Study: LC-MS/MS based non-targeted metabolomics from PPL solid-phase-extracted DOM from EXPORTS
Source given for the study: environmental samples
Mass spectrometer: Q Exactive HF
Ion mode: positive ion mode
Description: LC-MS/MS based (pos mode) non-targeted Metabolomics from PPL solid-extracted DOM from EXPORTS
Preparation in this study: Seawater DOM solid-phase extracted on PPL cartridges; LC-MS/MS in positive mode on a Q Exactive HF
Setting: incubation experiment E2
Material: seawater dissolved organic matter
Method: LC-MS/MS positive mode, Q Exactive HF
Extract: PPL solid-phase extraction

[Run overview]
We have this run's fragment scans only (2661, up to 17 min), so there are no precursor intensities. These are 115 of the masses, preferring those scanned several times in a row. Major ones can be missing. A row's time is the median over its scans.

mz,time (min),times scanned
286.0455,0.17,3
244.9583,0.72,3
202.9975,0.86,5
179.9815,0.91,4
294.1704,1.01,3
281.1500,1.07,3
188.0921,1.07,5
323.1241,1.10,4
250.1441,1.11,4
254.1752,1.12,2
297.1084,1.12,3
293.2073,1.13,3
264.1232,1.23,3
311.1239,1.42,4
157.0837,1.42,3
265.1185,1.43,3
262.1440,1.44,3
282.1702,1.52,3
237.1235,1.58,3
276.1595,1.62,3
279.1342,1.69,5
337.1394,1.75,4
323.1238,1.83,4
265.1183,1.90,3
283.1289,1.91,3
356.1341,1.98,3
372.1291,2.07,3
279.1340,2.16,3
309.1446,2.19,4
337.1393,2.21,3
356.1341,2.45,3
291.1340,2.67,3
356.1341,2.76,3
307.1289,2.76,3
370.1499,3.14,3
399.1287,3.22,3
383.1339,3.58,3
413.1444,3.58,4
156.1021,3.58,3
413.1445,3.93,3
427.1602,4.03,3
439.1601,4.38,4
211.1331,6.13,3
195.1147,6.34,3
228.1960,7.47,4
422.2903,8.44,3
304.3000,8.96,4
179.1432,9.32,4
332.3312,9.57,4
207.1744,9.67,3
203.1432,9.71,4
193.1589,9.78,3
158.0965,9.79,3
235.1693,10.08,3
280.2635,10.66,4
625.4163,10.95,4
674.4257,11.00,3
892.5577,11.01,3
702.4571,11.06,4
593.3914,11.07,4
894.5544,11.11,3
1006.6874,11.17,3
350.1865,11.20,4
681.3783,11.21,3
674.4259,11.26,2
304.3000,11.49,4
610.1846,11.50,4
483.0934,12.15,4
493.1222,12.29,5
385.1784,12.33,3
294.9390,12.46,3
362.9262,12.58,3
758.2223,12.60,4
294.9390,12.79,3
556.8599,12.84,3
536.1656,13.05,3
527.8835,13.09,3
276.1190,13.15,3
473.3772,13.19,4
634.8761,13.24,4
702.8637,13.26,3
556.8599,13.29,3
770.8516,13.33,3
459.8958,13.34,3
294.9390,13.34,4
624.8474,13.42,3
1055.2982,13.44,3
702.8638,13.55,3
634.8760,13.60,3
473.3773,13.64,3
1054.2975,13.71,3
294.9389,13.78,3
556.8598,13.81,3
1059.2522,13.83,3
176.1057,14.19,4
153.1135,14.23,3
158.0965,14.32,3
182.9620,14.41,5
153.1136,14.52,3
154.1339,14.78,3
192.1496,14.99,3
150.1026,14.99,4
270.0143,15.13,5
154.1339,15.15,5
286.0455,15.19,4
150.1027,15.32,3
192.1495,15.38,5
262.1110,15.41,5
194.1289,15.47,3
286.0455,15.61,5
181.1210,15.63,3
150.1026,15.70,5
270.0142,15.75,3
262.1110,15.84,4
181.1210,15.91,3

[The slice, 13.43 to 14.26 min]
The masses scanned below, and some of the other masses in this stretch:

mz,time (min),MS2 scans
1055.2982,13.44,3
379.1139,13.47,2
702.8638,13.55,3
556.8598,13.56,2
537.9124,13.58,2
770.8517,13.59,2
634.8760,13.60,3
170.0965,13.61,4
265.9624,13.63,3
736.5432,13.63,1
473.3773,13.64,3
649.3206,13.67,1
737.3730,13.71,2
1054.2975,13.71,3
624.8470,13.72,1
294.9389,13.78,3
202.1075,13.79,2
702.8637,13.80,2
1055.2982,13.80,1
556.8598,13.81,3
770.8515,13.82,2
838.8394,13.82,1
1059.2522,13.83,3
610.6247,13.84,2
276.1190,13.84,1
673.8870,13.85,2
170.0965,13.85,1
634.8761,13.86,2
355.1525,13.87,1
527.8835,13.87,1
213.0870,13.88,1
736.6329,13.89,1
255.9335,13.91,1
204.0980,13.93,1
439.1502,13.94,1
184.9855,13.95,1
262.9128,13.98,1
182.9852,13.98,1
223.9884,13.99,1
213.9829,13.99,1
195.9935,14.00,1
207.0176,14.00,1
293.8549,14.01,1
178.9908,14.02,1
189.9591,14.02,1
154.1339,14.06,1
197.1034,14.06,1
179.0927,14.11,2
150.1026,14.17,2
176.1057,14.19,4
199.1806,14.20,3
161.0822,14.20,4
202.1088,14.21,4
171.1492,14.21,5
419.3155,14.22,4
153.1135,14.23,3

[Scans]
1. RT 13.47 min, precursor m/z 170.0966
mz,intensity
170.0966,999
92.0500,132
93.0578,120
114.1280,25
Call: The ion is C12H12N+. Likely class: Benzene and substituted derivatives.
Annotated peaks: 170.0966: C12H12N+ (precursor); 93.0578: C6H7N+•; 92.0500: C6H6N+

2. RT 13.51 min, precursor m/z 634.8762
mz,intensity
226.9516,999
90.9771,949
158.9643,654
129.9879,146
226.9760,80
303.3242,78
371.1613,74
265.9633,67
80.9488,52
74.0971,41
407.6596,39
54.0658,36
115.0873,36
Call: Likely salt cluster ion.

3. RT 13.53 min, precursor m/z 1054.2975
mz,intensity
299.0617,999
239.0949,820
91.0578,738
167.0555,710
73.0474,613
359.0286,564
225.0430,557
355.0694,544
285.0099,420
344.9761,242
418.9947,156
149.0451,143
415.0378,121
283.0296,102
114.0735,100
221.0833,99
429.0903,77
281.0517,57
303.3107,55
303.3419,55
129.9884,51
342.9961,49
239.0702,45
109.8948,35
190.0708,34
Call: Likely siloxane background ion.

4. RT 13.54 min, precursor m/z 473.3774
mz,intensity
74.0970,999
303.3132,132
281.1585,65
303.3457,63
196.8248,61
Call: Small ions: 74.0970 C4H12N+. Tentative formulas, best first: C26H53N2O3S+, score 0.12. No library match.

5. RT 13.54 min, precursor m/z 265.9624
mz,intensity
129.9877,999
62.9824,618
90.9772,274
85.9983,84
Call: Likely inorganic or metal-containing ion.

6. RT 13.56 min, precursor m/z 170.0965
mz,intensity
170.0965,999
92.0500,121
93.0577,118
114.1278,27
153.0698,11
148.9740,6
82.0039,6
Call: The ion is C12H12N+. Likely class: Benzene and substituted derivatives.
Annotated peaks: 170.0965: C12H12N+ (precursor); 153.0698: C12H9+; 93.0577: C6H7N+•; 92.0500: C6H6N+

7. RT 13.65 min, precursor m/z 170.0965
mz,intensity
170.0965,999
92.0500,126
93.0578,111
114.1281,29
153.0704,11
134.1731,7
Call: The ion is C12H12N+.
Annotated peaks: 170.0965: C12H12N+ (precursor); 153.0704: C12H9+; 93.0578: C6H7N+•; 92.0500: C6H6N+

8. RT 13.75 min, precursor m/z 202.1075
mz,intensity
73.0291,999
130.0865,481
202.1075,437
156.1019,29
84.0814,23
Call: The ion is C9H16NO4+.
Annotated peaks: 202.1075: C9H16NO4+ (precursor); 130.0865: C6H12NO2+; 73.0291: C3H5O2+

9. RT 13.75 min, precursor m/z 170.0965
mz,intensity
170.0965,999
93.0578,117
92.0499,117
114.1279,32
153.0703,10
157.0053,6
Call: The ion is C12H12N+.
Annotated peaks: 170.0965: C12H12N+ (precursor); 153.0703: C12H9+; 93.0578: C6H7N+•; 92.0499: C6H6N+

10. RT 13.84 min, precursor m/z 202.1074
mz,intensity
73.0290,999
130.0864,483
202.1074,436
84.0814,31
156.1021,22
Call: The ion is C9H16NO4+. Likely class: Carboxylic acids and derivatives.
Annotated peaks: 202.1074: C9H16NO4+ (precursor); 130.0864: C6H12NO2+; 73.0290: C3H5O2+

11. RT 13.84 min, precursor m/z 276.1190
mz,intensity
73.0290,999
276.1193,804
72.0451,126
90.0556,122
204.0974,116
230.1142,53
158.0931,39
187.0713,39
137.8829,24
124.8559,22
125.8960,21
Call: The ion is C10H18N3O6+.
Annotated peaks: 276.1193: C10H18N3O6+ (precursor); 230.1142: C9H16N3O4+; 90.0556: C3H8NO2+; 73.0290: C3H5O2+; 72.0451: C3H6NO+

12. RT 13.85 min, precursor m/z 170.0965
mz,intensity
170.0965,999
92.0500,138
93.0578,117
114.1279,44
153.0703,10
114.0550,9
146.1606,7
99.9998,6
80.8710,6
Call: The ion is C12H12N+.
Annotated peaks: 170.0965: C12H12N+ (precursor); 153.0703: C12H9+; 93.0578: C6H7N+•; 92.0500: C6H6N+

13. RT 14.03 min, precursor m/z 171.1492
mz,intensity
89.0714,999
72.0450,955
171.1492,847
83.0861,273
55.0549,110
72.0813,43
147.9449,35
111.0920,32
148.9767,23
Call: Ion C9H19N2O+, likely [M+H]+ of C9H18N2O; structure open.
Candidates for C9H18N2O [M+H]+, with the chance of each: 3-Cyclohexyl-1,1-dimethylurea, CN(C)C(=O)NC1CCCCC1, p=14%; something else, p=86%
Annotated peaks: 171.1492: C9H19N2O+ (precursor); 89.0714: C3H9N2O+; 83.0861: C6H11+; 72.0813: C4H10N+; 72.0450: C3H6NO+; 55.0549: C4H7+

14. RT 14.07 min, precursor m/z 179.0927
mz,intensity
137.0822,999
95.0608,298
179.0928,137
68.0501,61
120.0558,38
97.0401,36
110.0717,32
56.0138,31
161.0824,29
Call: The ion is C8H11N4O+.
Annotated peaks: 179.0928: C8H11N4O+ (precursor); 137.0822: C6H9N4+; 95.0608: C5H7N2+; 68.0501: C4H6N+

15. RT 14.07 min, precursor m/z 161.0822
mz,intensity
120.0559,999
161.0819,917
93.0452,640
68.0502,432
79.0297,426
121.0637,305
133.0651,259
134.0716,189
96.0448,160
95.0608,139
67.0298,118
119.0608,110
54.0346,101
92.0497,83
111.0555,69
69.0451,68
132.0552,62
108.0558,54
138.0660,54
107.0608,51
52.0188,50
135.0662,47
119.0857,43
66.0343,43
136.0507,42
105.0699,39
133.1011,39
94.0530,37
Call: The ion is C8H9N4+.
Annotated peaks: 161.0819: C8H9N4+ (precursor); 135.0662: C6H7N4+; 134.0716: C7H8N3+; 132.0552: C7H6N3+; 121.0637: C6H7N3+•; 120.0559: C6H6N3+; 119.0608: C7H7N2+; 108.0558: C5H6N3+; 107.0608: C6H7N2+; 95.0608: C5H7N2+; 93.0452: C5H5N2+; 92.0497: C6H6N+; 79.0297: C4H3N2+; 69.0451: C3H5N2+; 68.0502: C4H6N+; 67.0298: C3H3N2+; 66.0343: C4H4N+; 54.0346: C3H4N+; 52.0188: C3H2N+

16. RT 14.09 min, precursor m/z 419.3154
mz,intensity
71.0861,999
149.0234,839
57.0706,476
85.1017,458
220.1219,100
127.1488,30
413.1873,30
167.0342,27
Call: The ion is C26H43O4+. Likely class: Benzene and substituted derivatives.
Annotated peaks: 149.0234: C8H5O3+; 85.1017: C6H13+; 71.0861: C5H11+; 57.0706: C4H9+

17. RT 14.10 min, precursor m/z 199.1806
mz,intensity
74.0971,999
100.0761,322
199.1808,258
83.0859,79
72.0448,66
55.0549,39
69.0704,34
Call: Ion C11H23N2O+, likely [M+H]+ of C11H22N2O; structure open. Likely class: Organic carbonic acids and derivatives.
Candidates for C11H22N2O [M+H]+, with the chance of each: 3-cyclohexyl-1,1-diethylurea, CCN(CC)C(=O)NC1CCCCC1, p=20%; something else, p=80%
Annotated peaks: 199.1808: C11H23N2O+ (precursor); 100.0761: C5H10NO+; 83.0859: C6H11+; 74.0971: C4H12N+; 72.0448: C3H6NO+

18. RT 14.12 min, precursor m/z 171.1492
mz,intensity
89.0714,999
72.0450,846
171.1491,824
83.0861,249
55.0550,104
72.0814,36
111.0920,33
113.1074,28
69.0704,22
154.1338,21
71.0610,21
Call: Ion C9H19N2O+, likely [M+H]+ of C9H18N2O; structure open.
Candidates for C9H18N2O [M+H]+, with the chance of each: 3-Cyclohexyl-1,1-dimethylurea, CN(C)C(=O)NC1CCCCC1, p=14%; something else, p=86%
Annotated peaks: 171.1491: C9H19N2O+ (precursor); 89.0714: C3H9N2O+; 83.0861: C6H11+; 72.0450: C3H6NO+; 55.0550: C4H7+

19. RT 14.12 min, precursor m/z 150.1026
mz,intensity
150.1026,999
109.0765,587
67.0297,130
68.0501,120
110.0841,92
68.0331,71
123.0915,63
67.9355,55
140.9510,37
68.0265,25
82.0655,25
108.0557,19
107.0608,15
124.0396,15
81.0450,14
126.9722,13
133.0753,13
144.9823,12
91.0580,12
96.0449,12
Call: The ion is C8H12N3+.
Annotated peaks: 150.1026: C8H12N3+ (precursor); 123.0915: C7H11N2+; 109.0765: C6H9N2+; 82.0655: C5H8N+; 68.0501: C4H6N+; 67.0297: C3H3N2+

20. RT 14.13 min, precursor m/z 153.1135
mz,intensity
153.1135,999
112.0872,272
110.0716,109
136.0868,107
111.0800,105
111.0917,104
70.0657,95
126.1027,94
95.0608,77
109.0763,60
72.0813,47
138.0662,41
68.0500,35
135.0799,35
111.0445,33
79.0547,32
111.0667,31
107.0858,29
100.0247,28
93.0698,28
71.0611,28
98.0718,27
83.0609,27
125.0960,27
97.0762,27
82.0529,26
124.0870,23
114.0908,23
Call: The ion is C7H13N4+.
Annotated peaks: 153.1135: C7H13N4+ (precursor); 136.0868: C7H10N3+; 135.0799: C7H9N3+•; 126.1027: C6H12N3+; 124.0870: C6H10N3+; 112.0872: C5H10N3+; 111.0917: C6H11N2+; 111.0667: C4H7N4+; 110.0716: C5H8N3+; 109.0763: C6H9N2+; 98.0718: C4H8N3+; 97.0762: C5H9N2+; 95.0608: C5H7N2+; 83.0609: C4H7N2+; 72.0813: C4H10N+; 71.0611: C3H7N2+; 70.0657: C4H8N+; 68.0500: C4H6N+

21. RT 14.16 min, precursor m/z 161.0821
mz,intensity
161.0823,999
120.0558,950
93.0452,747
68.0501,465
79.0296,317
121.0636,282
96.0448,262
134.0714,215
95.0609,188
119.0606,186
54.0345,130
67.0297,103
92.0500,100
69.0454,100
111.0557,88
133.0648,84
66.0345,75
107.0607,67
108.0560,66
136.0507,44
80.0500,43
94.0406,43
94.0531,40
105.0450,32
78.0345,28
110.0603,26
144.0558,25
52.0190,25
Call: The ion is C8H9N4+.
Annotated peaks: 161.0823: C8H9N4+ (precursor); 134.0714: C7H8N3+; 121.0636: C6H7N3+•; 120.0558: C6H6N3+; 119.0606: C7H7N2+; 108.0560: C5H6N3+; 107.0607: C6H7N2+; 95.0609: C5H7N2+; 94.0406: C4H4N3+; 93.0452: C5H5N2+; 92.0500: C6H6N+; 80.0500: C5H6N+; 79.0296: C4H3N2+; 69.0454: C3H5N2+; 68.0501: C4H6N+; 67.0297: C3H3N2+; 66.0345: C4H4N+; 54.0345: C3H4N+

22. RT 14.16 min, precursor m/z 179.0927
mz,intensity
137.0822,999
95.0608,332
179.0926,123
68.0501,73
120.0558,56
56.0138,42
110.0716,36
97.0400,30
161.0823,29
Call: The ion is C8H11N4O+.
Annotated peaks: 179.0926: C8H11N4O+ (precursor); 137.0822: C6H9N4+; 120.0558: C6H6N3+; 95.0608: C5H7N2+; 68.0501: C4H6N+; 56.0138: C2H2NO+

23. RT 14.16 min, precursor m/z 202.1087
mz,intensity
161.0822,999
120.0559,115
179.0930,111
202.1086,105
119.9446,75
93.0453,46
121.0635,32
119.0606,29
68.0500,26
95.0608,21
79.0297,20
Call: The ion is C10H12N5+.
Annotated peaks: 202.1086: C10H12N5+ (precursor); 161.0822: C8H9N4+; 120.0559: C6H6N3+; 93.0453: C5H5N2+

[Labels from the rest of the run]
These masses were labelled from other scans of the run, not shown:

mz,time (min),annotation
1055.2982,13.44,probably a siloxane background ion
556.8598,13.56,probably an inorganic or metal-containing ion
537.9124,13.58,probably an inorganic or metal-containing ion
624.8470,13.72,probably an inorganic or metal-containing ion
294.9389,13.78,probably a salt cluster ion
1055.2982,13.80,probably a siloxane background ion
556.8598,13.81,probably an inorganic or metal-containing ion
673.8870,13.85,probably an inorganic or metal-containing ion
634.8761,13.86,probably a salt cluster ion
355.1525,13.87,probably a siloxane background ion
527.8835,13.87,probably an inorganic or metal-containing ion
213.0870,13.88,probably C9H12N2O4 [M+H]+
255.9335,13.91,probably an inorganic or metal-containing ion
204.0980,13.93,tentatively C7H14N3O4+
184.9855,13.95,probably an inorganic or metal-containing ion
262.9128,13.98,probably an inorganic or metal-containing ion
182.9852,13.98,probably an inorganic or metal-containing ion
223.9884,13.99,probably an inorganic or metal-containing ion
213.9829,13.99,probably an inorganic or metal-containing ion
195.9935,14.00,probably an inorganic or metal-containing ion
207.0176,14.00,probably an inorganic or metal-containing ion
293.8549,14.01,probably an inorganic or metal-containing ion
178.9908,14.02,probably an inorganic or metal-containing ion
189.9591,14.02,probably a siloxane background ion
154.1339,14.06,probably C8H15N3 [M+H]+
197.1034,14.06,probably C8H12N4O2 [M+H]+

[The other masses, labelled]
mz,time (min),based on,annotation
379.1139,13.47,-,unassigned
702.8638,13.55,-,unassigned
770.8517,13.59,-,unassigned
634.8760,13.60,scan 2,probably a salt cluster ion
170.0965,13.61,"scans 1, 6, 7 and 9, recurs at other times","C12H12N+ (perhaps background, or a peak's tail)"
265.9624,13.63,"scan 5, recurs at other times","probably an inorganic or metal-containing ion (perhaps background, or a peak's tail)"
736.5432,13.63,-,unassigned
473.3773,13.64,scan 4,unassigned
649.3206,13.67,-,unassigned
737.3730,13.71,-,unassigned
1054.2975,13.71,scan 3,probably a siloxane background ion
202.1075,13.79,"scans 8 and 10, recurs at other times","C9H16NO4+ (perhaps background, or a peak's tail)"
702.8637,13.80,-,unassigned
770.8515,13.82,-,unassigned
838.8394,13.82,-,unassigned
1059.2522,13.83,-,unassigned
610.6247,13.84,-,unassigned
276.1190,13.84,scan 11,C10H18N3O6+
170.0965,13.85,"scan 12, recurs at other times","C12H12N+ (perhaps background, or a peak's tail)"
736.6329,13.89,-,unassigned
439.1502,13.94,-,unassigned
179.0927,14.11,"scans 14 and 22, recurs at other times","C8H11N4O+ (perhaps background, or a peak's tail)"
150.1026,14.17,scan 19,C8H12N3+
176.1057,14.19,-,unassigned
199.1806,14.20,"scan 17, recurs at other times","probably C11H22N2O [M+H]+ (perhaps background, or a peak's tail)"
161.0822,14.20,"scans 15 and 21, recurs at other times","C8H9N4+ (perhaps background, or a peak's tail)"
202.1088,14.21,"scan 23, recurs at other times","C10H12N5+ (perhaps background, or a peak's tail)"
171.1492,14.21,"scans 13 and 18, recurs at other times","probably C9H18N2O [M+H]+ (perhaps background, or a peak's tail)"
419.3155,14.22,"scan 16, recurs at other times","C26H43O4+ (perhaps background, or a peak's tail)"
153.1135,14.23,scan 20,C7H13N4+